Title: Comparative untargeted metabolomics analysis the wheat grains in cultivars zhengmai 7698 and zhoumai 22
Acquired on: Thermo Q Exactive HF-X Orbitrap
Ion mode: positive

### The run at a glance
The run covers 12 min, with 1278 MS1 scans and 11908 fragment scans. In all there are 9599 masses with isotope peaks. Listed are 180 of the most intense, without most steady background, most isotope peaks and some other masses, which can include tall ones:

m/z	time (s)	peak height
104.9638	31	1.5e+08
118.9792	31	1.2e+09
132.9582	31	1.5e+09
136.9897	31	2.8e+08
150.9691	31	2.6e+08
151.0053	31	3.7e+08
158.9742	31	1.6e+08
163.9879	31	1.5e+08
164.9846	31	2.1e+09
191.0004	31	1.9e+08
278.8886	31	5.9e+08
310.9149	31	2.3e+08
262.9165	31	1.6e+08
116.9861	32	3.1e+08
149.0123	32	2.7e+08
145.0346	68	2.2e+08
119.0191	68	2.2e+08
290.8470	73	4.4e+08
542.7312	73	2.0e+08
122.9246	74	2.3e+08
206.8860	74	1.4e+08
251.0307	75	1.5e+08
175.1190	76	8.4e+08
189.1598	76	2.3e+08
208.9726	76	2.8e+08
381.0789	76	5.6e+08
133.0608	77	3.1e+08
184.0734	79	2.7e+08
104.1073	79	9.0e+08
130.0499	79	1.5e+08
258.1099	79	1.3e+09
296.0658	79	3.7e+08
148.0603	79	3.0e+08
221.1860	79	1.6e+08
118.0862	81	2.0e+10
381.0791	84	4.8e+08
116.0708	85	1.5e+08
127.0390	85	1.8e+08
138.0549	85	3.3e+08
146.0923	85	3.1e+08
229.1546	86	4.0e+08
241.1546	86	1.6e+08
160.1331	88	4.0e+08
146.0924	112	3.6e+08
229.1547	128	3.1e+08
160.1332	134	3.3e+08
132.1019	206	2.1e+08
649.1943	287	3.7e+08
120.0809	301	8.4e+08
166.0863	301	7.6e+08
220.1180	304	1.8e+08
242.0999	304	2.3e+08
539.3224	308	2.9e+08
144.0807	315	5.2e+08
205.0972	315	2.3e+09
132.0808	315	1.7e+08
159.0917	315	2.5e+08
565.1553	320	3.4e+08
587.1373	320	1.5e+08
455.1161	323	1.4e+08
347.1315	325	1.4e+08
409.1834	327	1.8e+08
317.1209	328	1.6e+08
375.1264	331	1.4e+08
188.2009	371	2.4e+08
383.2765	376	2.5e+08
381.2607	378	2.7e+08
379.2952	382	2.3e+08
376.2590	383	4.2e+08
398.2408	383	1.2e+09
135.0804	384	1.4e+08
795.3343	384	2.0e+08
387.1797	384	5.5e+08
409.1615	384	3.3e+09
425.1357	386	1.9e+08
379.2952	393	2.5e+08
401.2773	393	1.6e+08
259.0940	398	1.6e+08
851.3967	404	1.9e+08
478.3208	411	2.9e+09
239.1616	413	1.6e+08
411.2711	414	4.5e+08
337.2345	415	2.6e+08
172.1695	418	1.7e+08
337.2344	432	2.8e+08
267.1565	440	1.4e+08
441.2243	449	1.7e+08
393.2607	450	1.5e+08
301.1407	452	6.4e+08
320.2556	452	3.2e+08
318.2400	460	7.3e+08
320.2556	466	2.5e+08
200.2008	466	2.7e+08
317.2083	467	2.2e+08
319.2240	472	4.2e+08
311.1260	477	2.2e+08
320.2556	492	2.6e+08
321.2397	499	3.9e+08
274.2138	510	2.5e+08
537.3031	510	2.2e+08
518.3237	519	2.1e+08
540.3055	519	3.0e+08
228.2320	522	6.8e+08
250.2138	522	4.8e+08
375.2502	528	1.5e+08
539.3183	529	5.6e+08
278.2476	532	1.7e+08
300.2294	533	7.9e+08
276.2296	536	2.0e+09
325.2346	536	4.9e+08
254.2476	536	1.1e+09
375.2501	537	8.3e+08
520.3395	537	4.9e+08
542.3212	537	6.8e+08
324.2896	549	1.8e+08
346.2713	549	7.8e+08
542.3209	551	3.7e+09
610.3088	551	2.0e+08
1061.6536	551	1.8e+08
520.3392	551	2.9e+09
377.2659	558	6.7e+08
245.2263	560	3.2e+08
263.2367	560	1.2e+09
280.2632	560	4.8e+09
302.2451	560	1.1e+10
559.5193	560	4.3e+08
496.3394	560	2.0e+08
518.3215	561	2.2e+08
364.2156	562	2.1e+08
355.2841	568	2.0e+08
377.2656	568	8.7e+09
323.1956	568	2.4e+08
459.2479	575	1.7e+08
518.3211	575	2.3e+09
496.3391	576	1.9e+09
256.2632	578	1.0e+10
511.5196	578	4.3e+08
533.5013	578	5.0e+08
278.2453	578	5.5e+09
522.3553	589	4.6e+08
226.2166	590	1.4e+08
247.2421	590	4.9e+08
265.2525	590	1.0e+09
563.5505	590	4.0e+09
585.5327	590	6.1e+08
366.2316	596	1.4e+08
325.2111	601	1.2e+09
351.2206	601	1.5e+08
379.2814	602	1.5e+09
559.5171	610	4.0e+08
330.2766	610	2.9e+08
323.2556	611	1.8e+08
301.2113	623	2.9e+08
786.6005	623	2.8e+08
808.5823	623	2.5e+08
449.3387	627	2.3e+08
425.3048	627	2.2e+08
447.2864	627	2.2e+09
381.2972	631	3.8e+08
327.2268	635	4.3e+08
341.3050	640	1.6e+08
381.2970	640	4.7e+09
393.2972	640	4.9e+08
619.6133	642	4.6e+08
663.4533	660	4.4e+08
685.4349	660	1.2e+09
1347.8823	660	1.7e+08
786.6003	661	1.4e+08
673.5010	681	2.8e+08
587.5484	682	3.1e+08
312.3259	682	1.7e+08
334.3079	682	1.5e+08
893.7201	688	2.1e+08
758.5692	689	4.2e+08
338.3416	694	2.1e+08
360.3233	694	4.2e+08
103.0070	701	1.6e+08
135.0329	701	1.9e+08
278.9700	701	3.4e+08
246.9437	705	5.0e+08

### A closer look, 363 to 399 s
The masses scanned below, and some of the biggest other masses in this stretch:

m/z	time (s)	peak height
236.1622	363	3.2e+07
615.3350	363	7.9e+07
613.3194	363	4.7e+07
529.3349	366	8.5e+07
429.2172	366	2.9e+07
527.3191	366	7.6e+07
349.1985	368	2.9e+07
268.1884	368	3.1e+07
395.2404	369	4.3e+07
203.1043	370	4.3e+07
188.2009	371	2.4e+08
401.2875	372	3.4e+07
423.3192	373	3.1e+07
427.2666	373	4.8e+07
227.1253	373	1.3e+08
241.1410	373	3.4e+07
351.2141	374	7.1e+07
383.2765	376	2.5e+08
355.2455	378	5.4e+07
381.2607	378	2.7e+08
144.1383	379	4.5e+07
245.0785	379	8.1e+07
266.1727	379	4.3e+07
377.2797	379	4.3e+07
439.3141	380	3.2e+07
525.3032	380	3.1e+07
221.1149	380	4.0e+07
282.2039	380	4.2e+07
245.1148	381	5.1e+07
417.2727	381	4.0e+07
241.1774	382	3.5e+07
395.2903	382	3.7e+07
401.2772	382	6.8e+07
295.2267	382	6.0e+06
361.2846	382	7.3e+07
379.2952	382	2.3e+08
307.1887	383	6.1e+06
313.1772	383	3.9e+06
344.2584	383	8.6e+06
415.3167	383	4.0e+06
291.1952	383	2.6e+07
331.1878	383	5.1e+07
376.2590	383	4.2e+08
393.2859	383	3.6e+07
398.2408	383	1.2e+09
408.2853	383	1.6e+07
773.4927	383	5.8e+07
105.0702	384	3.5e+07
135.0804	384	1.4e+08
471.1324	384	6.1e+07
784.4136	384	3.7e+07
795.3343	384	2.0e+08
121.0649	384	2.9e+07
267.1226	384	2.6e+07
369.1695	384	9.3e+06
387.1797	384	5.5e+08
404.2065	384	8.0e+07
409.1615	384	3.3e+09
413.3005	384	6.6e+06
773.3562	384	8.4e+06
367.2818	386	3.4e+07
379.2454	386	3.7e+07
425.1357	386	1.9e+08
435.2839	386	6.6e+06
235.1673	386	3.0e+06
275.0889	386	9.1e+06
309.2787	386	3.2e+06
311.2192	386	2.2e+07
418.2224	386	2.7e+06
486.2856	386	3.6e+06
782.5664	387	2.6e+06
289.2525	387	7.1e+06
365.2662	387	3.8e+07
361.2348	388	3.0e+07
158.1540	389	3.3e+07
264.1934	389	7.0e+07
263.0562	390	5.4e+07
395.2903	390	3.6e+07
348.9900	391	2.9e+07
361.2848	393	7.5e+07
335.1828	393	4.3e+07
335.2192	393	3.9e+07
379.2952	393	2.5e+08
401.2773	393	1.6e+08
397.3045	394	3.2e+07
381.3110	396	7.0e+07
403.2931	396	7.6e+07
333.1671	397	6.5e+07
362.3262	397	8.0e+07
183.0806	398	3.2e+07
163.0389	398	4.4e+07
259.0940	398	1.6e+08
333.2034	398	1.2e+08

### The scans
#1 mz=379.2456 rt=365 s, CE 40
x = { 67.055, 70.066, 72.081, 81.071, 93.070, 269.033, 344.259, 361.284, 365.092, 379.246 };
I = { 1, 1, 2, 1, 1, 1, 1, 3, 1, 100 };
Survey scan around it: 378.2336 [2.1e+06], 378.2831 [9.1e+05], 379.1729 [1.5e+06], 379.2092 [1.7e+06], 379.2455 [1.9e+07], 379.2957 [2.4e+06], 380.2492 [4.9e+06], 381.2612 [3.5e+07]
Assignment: Low-mass fragments fit 93.070 C7H9+, 81.071 C6H9+, 72.081 C4H10N+, 70.066 C4H8N+, 67.055 C5H7+. Formula: undetermined. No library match.

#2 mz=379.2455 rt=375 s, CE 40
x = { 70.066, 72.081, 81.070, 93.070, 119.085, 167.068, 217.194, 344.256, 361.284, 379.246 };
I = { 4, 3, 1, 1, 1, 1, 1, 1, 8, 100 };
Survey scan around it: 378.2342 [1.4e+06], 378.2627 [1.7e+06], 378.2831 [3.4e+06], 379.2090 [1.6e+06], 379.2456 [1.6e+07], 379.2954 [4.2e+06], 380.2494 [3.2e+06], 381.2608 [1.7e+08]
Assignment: Losses from the precursor: C6H10O5 to 217.194. Low-mass fragments fit 119.085 C9H11+, 93.070 C7H9+, 81.070 C6H9+, 72.081 C4H10N+, 70.066 C4H8N+. Formula: undetermined. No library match.

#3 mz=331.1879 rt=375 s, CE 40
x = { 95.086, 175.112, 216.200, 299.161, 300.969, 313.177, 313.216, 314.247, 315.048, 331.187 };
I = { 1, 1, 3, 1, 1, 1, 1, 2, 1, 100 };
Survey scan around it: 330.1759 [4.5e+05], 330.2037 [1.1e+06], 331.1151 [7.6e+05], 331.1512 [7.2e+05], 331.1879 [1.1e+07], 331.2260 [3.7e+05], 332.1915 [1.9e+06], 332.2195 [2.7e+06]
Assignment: Ion formula probably C18H28NaO4+. A better scan would help confirm this.

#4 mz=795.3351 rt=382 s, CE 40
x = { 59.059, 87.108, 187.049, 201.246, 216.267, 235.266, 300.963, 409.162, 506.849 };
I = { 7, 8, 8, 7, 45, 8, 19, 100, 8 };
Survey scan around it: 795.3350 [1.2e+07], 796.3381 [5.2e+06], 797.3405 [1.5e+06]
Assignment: Composition C44H52NaO12+; not identified further. Another ion of the same compound would help confirm this.

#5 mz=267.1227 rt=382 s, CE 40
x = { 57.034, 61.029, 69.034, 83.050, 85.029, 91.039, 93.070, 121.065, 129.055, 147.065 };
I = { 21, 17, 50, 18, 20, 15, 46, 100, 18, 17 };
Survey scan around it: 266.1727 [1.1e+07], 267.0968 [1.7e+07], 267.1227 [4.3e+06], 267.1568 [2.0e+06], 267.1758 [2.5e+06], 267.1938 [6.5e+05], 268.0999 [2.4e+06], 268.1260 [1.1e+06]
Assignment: Composition C14H19O5+; not identified further. Confidence 1.00.
Annotated peaks:
  57.034 C3H5O+
  61.029 C2H5O2+
  69.034 C4H5O+
  83.050 C5H7O+
  85.029 C4H5O2+
  91.039 C3H7O3+
  93.070 C7H9+
  121.065 C8H9O+
  129.055 C6H9O3+
  147.065 C6H11O4+
Structure candidates for C14H20O6 [M+H-H2O]+, most likely first:
  0.06 Cc1ccc(C2OC(CO)C(O)C(C(O)CO)O2)cc1
  0.06 Cc1ccc(C2OCC(O)C(C(O)C(O)CO)O2)cc1
  0.88 none of these

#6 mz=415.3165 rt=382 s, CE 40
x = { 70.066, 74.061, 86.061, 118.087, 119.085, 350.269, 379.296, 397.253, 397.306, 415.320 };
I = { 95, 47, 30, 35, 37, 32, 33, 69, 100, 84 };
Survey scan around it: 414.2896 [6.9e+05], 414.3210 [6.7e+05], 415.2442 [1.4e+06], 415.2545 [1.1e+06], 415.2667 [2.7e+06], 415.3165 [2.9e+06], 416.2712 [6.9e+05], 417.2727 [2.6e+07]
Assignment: Ion formula probably C22H43N2O5+. Confidence 0.59. The spectrum may be mixed.
Annotated peaks:
  70.066 C4H8N+
  74.061 C3H8NO+
  86.061 C4H8NO+
  118.087 C5H12NO2+
  119.085 C9H11+
  350.269 C21H36NO3+
  379.296 C22H39N2O3+
  415.320 C22H43N2O5+ precursor

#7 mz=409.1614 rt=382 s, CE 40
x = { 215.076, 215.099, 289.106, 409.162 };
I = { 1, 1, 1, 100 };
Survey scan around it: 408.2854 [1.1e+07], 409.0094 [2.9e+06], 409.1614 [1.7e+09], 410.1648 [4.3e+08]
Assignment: Composition C22H26NaO6+; not identified further. Another ion of the same compound would help confirm this.

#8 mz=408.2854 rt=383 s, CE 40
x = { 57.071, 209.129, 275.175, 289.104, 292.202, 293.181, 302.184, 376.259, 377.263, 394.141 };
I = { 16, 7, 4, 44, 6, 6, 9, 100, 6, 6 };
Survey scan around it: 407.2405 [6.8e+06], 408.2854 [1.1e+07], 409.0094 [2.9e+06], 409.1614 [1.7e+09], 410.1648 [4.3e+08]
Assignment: Ion formula probably C22H38N3O4+. Confidence 0.51.
Annotated peaks:
  57.071 C4H9+
  209.129 C11H17N2O2+
  275.175 C16H23N2O2+
  292.202 C16H26N3O2+
  376.259 C21H34N3O3+

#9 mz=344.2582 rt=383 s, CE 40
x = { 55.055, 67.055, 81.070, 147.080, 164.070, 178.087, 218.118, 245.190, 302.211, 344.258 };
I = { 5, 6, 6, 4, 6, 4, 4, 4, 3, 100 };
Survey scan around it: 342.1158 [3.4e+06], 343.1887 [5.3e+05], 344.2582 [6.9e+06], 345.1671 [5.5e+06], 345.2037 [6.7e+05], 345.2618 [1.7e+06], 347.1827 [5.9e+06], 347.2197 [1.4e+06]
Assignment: Ion formula probably C22H34NO2+. Confidence 0.81.
Annotated peaks:
  55.055 C4H7+
  67.055 C5H7+
  81.070 C6H9+
  147.080 C10H11O+
  164.070 C9H10NO2+
  178.087 C10H12NO2+
  218.118 C13H16NO2+
  245.190 C17H25O+
  302.211 C19H28NO2+
  344.258 C22H34NO2+ precursor

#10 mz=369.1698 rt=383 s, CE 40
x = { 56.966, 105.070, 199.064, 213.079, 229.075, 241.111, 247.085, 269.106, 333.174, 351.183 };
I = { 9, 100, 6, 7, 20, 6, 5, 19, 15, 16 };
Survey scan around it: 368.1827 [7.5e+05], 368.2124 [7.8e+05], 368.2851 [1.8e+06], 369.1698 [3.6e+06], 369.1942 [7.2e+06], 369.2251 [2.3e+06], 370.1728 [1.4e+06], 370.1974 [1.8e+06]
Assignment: Composition C22H25O5+; not identified further. Another ion of the same compound would help confirm this. Confidence 0.96.
Annotated peaks:
  105.070 C8H9+

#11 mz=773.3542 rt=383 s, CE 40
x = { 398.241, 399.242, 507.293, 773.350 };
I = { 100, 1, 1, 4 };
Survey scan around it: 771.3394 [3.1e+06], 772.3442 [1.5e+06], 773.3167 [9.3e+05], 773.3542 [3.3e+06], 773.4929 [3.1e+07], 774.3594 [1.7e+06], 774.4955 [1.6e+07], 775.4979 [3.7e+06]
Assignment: Ion formula probably C44H53O12+. Another ion of the same compound would help confirm this. Some main peaks are unassigned, so the spectrum may be mixed. The spectrum may be mixed.

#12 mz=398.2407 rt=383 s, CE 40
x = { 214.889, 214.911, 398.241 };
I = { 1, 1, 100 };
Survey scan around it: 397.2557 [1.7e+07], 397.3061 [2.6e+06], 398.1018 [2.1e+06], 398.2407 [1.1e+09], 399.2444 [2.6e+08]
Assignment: Composition C21H33N3NaO3+; not identified further. Another ion of the same compound would help confirm this.

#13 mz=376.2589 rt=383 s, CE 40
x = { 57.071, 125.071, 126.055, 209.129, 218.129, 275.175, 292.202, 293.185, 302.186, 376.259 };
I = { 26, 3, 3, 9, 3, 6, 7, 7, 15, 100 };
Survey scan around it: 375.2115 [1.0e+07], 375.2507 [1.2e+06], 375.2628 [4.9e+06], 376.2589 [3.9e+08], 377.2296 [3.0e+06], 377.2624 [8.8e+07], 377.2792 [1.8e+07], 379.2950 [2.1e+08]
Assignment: Appears at about the same time as scan 12, and the two masses fit one molecule, C21H33N3O3, as [M+Na]+ there and [M+H]+ here. [M+H]+ of C21H33N3O3, probably CC(C)(C)C(=O)Nc1cc(NC(=O)C(C)(C)C)cc(NC(=O)C(C)(C)C)c1. Confidence 0.75. Likely class: Benzene and substituted derivatives.
Annotated peaks:
  57.071 C4H9+ from *C(C)(C)C
  125.071 C6H9N2O+
  126.055 C6H8NO2+
  209.129 C11H17N2O2+
  218.129 C12H16N3O+
  275.175 C16H23N2O2+ from *c1cc(NC(=O)C(C)(C)C)cc(NC(=O)C(C)(C)C)c1
  292.202 C16H26N3O2+ from *Nc1cc(NC(=O)C(C)(C)C)cc(NC(=O)C(C)(C)C)c1
  302.186 C17H24N3O2+
  376.259 C21H34N3O3+ precursor
Structure candidates for C21H33N3O3 [M+H]+, most likely first:
  0.75 CC(C)(C)C(=O)Nc1cc(NC(=O)C(C)(C)C)cc(NC(=O)C(C)(C)C)c1
  0.25 none of these

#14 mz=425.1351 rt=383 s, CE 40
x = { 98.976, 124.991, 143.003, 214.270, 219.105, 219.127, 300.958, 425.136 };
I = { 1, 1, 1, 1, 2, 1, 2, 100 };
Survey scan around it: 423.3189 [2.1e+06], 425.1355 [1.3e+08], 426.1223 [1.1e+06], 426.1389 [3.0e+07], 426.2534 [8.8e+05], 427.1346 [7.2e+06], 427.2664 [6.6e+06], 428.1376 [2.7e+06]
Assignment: Comes out with scan 7, and the two masses fit one molecule, C22H26O6, as [M+Na]+ there and [M+K]+ here. That would make the ion C22H26KO6+.

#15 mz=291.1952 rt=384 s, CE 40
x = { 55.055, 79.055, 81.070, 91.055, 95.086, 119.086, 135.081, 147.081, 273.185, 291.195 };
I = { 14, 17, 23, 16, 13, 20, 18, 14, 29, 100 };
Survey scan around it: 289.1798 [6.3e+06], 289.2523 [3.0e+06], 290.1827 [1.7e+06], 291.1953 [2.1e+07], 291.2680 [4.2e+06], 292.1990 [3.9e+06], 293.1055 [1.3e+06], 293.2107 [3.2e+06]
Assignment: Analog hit: FA 18:2;O3 | [M+H-2H2O]+ | delta -2.0157 | -H2. That gives C18H27O3+. The scaffold is a hypothesis.
Annotated peaks:
  55.055 C4H7+
  79.055 C6H7+
  81.070 C6H9+
  91.055 C7H7+
  95.086 C7H11+
  119.086 C9H11+
  135.081 C9H11O+
  147.081 C10H11O+
  273.185 C18H25O2+
  291.195 C18H27O3+ precursor

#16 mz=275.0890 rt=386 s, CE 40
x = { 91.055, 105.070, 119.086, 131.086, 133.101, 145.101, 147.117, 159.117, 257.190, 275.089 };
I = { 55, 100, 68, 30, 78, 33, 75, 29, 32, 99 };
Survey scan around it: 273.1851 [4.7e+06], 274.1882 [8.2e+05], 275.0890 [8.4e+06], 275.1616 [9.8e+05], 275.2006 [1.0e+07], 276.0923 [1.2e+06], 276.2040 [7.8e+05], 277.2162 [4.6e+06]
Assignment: C13H16NaO5+; most likely C13H16O5 as [M+Na]+. No structure assigned. Confidence 0.75. The spectrum may be mixed.
Annotated peaks:
  91.055 C7H7+
  105.070 C8H9+
  119.086 C9H11+
  131.086 C10H11+
  133.101 C10H13+
  145.101 C11H13+
  147.117 C11H15+
  275.089 C13H16NaO5+ precursor

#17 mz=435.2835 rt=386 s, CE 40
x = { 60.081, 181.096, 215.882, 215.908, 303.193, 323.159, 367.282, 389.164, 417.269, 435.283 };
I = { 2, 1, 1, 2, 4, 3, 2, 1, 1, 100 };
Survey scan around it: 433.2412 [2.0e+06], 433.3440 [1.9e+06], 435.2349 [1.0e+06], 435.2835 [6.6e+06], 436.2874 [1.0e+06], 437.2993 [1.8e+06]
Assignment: C22H40N2NaO5+; most likely C22H40N2O5 as [M+Na]+. No structure assigned. Another ion of the same compound would help confirm this. Confidence 0.71.
Annotated peaks:
  60.081 C3H10N+
  323.159 C14H24N2NaO5+
  367.282 C20H40NaO4+
  435.283 C22H40N2NaO5+ precursor

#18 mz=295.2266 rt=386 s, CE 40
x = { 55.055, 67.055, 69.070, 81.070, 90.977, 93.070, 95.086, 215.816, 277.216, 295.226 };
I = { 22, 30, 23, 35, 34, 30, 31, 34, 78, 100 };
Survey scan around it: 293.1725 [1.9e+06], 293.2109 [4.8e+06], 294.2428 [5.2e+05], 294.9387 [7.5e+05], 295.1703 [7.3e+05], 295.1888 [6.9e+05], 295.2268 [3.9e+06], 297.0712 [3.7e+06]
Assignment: Losses from the precursor: H2O to 277.216. Low-mass fragments fit 95.086 C7H11+, 93.070 C7H9+, 81.070 C6H9+, 69.070 C5H9+, 67.055 C5H7+. Formula: undetermined. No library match.

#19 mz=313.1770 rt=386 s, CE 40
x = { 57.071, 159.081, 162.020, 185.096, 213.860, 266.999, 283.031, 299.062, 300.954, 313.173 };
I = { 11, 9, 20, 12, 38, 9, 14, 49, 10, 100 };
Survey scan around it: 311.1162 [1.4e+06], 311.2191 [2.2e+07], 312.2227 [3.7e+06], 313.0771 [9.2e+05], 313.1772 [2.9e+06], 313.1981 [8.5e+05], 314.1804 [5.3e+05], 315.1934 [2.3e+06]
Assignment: Low-mass fragments fit 57.071 C4H9+. Formula: undetermined. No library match.

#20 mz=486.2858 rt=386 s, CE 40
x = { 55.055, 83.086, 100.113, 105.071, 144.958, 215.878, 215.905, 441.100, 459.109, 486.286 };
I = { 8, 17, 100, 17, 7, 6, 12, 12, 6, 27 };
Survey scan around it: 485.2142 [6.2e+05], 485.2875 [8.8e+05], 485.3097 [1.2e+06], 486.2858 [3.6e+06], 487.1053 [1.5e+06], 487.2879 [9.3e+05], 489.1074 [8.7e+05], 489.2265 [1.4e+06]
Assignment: Low-mass fragments fit 105.071 C8H9+, 100.113 C6H14N+, 83.086 C6H11+. Ranked ion formulas (unconfirmed): C28H40NO6+ 0.40. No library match.

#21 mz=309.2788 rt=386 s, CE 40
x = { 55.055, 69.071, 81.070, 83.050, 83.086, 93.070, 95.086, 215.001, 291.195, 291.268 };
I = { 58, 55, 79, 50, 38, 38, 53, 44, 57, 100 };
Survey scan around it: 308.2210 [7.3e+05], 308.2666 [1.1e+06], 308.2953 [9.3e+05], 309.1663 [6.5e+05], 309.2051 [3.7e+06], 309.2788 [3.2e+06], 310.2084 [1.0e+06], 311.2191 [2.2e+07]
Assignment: Composition C20H37O2+; not identified further. Confidence 1.00.
Annotated peaks:
  55.055 C4H7+
  69.071 C5H9+
  81.070 C6H9+
  83.050 C5H7O+
  83.086 C6H11+
  93.070 C7H9+
  95.086 C7H11+
  291.268 C20H35O+

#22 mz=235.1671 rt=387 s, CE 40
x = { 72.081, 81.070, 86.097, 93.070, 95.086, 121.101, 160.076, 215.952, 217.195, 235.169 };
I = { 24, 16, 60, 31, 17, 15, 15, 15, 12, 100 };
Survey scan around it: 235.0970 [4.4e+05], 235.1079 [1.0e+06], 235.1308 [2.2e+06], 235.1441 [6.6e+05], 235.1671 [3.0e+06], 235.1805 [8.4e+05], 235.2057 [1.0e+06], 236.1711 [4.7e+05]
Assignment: Low-mass fragments fit 95.086 C7H11+, 86.097 C5H12N+, 81.070 C6H9+, 72.081 C4H10N+. Formula: undetermined. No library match. The spectrum may be mixed.

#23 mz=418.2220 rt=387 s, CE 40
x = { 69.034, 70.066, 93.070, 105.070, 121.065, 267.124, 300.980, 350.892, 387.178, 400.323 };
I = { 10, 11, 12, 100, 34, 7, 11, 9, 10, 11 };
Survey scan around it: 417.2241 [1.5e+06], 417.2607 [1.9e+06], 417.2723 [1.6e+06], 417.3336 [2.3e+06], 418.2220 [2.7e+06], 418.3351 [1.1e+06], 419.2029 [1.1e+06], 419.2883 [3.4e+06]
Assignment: Formula only (level 4): C22H29N5O2, [M+Na]+.
Annotated peaks:
  69.034 C4H5O+
  70.066 C4H8N+
  93.070 C7H9+
  105.070 C8H9+
  121.065 C8H9O+

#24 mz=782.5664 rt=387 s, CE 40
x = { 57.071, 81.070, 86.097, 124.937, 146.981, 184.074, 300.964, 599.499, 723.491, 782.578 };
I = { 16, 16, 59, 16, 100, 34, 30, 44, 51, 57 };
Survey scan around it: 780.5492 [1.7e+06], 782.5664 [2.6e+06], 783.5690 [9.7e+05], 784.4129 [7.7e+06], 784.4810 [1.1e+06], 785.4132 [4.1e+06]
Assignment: Ion formula probably C42H82NNaO8P+. Confidence 0.64. Likely class: Glycerophospholipids.
Annotated peaks:
  57.071 C4H9+
  81.070 C6H9+
  86.097 C5H12N+
  146.981 C2H5NaO4P+
  782.578 C42H82NNaO8P+ precursor

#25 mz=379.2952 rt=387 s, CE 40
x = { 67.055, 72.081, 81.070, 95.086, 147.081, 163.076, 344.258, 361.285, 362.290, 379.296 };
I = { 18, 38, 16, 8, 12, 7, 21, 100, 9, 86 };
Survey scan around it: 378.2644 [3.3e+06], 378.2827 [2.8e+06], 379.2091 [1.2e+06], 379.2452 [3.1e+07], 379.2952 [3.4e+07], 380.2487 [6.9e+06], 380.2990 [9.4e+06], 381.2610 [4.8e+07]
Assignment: Ion formula probably C22H39N2O3+. Confidence 0.78.
Annotated peaks:
  67.055 C5H7+
  72.081 C4H10N+
  81.070 C6H9+
  95.086 C7H11+
  147.081 C10H11O+
  163.076 C10H11O2+
  344.258 C22H34NO2+
  361.285 C22H37N2O2+
  379.296 C22H39N2O3+ precursor

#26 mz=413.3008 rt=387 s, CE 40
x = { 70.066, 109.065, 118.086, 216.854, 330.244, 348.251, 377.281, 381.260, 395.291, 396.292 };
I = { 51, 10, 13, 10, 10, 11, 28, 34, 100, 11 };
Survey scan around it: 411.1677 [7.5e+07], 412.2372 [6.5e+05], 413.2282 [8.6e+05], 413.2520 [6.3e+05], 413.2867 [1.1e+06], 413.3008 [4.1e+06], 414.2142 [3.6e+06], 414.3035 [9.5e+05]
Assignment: C22H41N2O5+; most likely C22H40N2O5 as [M+H]+. No structure assigned. Confidence 0.76.
Annotated peaks:
  70.066 C4H8N+
  109.065 C7H9O+
  118.086 C5H12NO2+
  330.244 C21H32NO2+
  377.281 C22H37N2O3+
  395.291 C22H39N2O4+

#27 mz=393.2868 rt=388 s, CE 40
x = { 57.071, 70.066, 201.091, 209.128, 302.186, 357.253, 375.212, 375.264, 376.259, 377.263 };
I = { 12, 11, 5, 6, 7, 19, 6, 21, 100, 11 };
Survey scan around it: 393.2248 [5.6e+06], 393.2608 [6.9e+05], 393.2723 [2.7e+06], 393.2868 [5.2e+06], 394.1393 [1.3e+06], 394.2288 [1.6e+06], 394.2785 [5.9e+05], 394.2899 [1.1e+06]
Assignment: Appears at about the same time as scan 13, and together they fit one molecule, C21H33N3O3, as [M+H]+ there and [M+NH4]+ here. Tentatively CC(C)(C)C(=O)Nc1cc(NC(=O)C(C)(C)C)cc(NC(=O)C(C)(C)C)c1 (C21H33N3O3, [M+NH4]+). Confidence 0.61. Likely class: Benzene and substituted derivatives. A better scan would help confirm this. The spectrum may be mixed.
Annotated peaks:
  57.071 C4H9+
  70.066 C4H8N+
  201.091 C13H13O2+
  209.128 C11H17N2O2+
  376.259 C21H34N3O3+
Structure candidates for C21H33N3O3 [M+NH4]+, most likely first:
  0.61 CC(C)(C)C(=O)Nc1cc(NC(=O)C(C)(C)C)cc(NC(=O)C(C)(C)C)c1
  0.04 N-[3,5-bis(2-methylbutanoylamino)phenyl]-2-methylbutanamide, CCC(C)C(=O)Nc1cc(NC(=O)C(C)CC)cc(NC(=O)C(C)CC)c1
  0.35 none of these

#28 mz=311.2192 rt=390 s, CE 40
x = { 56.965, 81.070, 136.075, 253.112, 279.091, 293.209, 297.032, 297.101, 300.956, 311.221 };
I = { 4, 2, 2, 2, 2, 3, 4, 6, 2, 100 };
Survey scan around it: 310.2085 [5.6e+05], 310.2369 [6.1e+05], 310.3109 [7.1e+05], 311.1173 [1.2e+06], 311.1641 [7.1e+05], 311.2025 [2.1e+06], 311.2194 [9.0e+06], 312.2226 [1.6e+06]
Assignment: Losses from the precursor: H2O to 293.209. Low-mass fragments fit 81.070 C6H9+. Formula: undetermined. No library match.

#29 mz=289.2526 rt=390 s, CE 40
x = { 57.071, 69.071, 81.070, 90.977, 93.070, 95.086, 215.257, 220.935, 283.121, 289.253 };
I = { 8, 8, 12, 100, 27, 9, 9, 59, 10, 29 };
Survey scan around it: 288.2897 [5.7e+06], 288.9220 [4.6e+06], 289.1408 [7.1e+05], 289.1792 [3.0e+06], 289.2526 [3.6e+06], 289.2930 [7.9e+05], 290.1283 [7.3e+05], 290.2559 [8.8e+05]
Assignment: Composition C20H33O+; not identified further. The spectrum may be mixed.

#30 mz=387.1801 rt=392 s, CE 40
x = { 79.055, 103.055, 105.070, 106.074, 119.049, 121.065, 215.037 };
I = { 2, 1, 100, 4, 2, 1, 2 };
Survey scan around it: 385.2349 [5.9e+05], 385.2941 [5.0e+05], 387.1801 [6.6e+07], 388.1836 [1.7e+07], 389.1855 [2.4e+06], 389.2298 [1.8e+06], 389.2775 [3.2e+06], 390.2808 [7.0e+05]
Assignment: Elutes with scan 7, and together they fit one molecule, C22H26O6, as [M+Na]+ there and [M+H]+ here. The ion is then C22H27O6+.
Annotated peaks:
  105.070 C8H9+

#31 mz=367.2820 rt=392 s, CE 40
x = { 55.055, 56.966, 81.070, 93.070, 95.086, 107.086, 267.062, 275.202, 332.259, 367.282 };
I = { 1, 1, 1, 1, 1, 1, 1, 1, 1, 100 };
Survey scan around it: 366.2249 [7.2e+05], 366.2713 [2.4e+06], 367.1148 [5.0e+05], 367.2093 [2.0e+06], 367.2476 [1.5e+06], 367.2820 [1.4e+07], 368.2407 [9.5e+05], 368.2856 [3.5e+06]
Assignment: Composition C20H40NaO4+; not identified further. Another ion of the same compound would help confirm this. Confidence 0.95.
Annotated peaks:
  55.055 C4H7+
  81.070 C6H9+
  93.070 C7H9+
  95.086 C7H11+
  107.086 C8H11+
  367.282 C20H40NaO4+ precursor

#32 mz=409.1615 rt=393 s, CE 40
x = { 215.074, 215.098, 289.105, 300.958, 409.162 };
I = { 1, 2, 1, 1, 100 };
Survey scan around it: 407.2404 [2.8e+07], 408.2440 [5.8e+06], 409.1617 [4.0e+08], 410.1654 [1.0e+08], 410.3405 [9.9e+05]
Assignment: Ion formula probably C22H26NaO6+. A better scan would help confirm this.

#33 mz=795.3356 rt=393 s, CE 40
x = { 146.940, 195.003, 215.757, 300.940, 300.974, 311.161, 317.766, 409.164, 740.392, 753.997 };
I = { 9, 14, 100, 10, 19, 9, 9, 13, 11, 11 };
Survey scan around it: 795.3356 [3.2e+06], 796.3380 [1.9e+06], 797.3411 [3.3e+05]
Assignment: Appears at about the same time as scan 7, and together they fit one molecule, C22H26O6, as [M+Na]+ there and [2M+Na]+ here. The ion is then C44H52NaO12+.

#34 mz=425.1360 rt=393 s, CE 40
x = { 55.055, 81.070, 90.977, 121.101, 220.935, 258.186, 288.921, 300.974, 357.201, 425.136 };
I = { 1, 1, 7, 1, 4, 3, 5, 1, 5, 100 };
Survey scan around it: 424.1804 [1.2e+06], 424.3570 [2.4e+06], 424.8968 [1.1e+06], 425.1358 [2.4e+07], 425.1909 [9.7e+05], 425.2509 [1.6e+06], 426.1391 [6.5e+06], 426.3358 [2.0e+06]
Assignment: Comes out with scan 7, and the two masses fit one molecule, C22H26O6, as [M+Na]+ there and [M+K]+ here. So this ion is probably C22H26KO6+.

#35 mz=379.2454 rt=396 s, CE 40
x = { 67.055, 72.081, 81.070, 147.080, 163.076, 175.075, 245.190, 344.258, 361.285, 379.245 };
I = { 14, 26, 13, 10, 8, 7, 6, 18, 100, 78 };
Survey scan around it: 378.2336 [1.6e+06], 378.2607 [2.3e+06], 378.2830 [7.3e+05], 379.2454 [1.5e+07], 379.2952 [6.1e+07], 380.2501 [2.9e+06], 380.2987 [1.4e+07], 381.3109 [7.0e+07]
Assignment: Ion formula probably C20H36NaO5+. Another ion of the same compound would help confirm this. The spectrum may be mixed.

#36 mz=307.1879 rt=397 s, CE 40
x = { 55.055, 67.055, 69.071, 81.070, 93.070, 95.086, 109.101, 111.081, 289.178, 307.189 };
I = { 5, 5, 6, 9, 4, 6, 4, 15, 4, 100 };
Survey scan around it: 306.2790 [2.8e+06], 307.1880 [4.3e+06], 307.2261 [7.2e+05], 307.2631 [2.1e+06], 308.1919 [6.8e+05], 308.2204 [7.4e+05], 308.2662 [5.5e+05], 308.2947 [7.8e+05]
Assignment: Low-mass fragments fit 111.081 C7H11O+, 109.101 C8H13+, 95.086 C7H11+, 93.070 C7H9+, 81.070 C6H9+, 69.071 C5H9+, 55.055 C4H7+. Formula: undetermined. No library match. The spectrum may be mixed.

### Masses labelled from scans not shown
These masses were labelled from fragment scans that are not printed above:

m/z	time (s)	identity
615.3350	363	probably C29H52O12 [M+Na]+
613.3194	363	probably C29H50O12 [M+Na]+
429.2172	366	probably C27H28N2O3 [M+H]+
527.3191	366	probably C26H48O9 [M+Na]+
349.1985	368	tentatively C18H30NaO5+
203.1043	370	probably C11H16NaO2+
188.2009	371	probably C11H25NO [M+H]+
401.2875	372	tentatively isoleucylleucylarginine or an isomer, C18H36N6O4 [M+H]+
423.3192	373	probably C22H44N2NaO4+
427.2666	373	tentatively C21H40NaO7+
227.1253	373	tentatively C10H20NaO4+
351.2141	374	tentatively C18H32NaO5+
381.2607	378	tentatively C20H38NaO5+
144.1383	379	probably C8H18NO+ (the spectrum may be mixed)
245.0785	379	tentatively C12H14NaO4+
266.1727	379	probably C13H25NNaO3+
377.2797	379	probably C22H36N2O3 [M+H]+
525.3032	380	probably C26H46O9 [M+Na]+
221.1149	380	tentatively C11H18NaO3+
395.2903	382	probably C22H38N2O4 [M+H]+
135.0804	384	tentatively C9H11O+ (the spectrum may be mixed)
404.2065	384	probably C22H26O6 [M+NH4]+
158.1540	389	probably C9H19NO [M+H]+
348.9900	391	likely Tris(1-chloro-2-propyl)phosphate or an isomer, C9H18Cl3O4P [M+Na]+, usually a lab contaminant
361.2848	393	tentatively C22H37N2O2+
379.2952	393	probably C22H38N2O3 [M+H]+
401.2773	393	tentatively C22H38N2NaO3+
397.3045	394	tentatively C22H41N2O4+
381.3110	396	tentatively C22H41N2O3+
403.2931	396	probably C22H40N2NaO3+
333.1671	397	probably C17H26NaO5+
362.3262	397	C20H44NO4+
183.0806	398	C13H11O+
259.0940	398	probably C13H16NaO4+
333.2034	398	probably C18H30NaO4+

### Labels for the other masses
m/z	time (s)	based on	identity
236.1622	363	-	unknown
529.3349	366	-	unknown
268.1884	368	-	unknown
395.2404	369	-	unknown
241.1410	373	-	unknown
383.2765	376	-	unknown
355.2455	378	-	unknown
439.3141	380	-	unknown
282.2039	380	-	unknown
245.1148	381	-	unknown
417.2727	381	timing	probably [M+Na]+ of the molecule that gives 395.2903 (C22H38N2O4)
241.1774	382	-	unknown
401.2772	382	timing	probably [M+Na]+ of the molecule that gives 379.2952 (tentatively C22H38N2O3)
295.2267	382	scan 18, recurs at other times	unknown (perhaps background, or a peak's tail)
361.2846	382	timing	probably [M+H-H2O]+ of the molecule that gives 379.2952 (tentatively C22H38N2O3)
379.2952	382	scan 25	tentatively C22H39N2O3+, which with 401.2772 and 361.2846 fits [M+H]+ of C22H38N2O3
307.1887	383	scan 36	unknown
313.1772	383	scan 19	unknown
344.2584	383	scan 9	tentatively C22H34NO2+
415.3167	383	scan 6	tentatively C22H43N2O5+ (the spectrum may be mixed)
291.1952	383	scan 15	C18H27O3+
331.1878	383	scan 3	tentatively C18H28NaO4+
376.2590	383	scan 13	likely CC(C)(C)C(=O)Nc1cc(NC(=O)C(C)(C)C)cc(NC(=O)C(C)(C)C)c1, C21H33N3O3 [M+H]+, usually a lab contaminant
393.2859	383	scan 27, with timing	probably [M+NH4]+ of the molecule that gives 376.2590 (C21H33N3O3), usually a lab contaminant
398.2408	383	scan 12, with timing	probably [M+Na]+ of the molecule that gives 376.2590 (C21H33N3O3), usually a lab contaminant
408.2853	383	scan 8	tentatively C22H38N3O4+
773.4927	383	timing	probably [2M+Na]+ of the molecule that gives 376.2590 (C21H33N3O3), usually a lab contaminant
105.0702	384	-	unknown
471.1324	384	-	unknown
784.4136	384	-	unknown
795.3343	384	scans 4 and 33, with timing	probably [2M+Na]+ of the molecule that gives 404.2065 (C22H26O6)
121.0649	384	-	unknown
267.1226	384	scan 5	C14H19O5+
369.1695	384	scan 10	probably C22H25O5+
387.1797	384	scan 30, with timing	probably [M+H]+ of the molecule that gives 404.2065 (C22H26O6)
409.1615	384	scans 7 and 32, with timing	probably [M+Na]+ of the molecule that gives 404.2065 (C22H26O6)
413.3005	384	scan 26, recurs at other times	probably C22H40N2O5 [M+H]+ (perhaps background, or a peak's tail)
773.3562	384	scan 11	tentatively C44H53O12+ (the spectrum may be mixed)
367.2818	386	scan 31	probably C20H40NaO4+
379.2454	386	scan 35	tentatively C20H36NaO5+ (the spectrum may be mixed)
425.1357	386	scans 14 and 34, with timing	probably [M+K]+ of the molecule that gives 404.2065 (C22H26O6)
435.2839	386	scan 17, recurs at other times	probably C22H40N2O5 [M+Na]+ (perhaps background, or a peak's tail)
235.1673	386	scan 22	unknown
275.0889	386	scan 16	probably C13H16O5 [M+Na]+ (the spectrum may be mixed)
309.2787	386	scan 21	C20H37O2+
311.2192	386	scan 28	unknown
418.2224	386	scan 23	probably C22H29N5O2 [M+Na]+
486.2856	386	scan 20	unknown
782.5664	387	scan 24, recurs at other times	tentatively C42H82NNaO8P+ (perhaps background, or a peak's tail)
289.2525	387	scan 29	probably C20H33O+ (the spectrum may be mixed)
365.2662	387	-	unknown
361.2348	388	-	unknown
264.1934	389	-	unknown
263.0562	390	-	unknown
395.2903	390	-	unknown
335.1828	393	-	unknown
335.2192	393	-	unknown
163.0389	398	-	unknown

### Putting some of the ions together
- At 382 s, 2 masses probably come from one molecule, C22H38N2O4: 395.2903 [M+H]+ and 417.2727 [M+Na]+.
- At 382 s, 3 masses probably come from one molecule, C22H38N2O3: 379.2952 [M+H]+, 401.2772 [M+Na]+ and 361.2846 [M+H-H2O]+.
- At 383 s, 4 masses probably come from one molecule, likely CC(C)(C)C(=O)Nc1cc(NC(=O)C(C)(C)C)cc(NC(=O)C(C)(C)C)c1 (C21H33N3O3), usually a lab contaminant: 376.2590 [M+H]+, 398.2408 [M+Na]+, 393.2859 [M+NH4]+ and 773.4927 [2M+Na]+.
- At 384 s, 5 masses probably come from one molecule, C22H26O6: 404.2065 [M+NH4]+, 387.1797 [M+H]+, 409.1615 [M+Na]+, 425.1357 [M+K]+ and 795.3343 [2M+Na]+.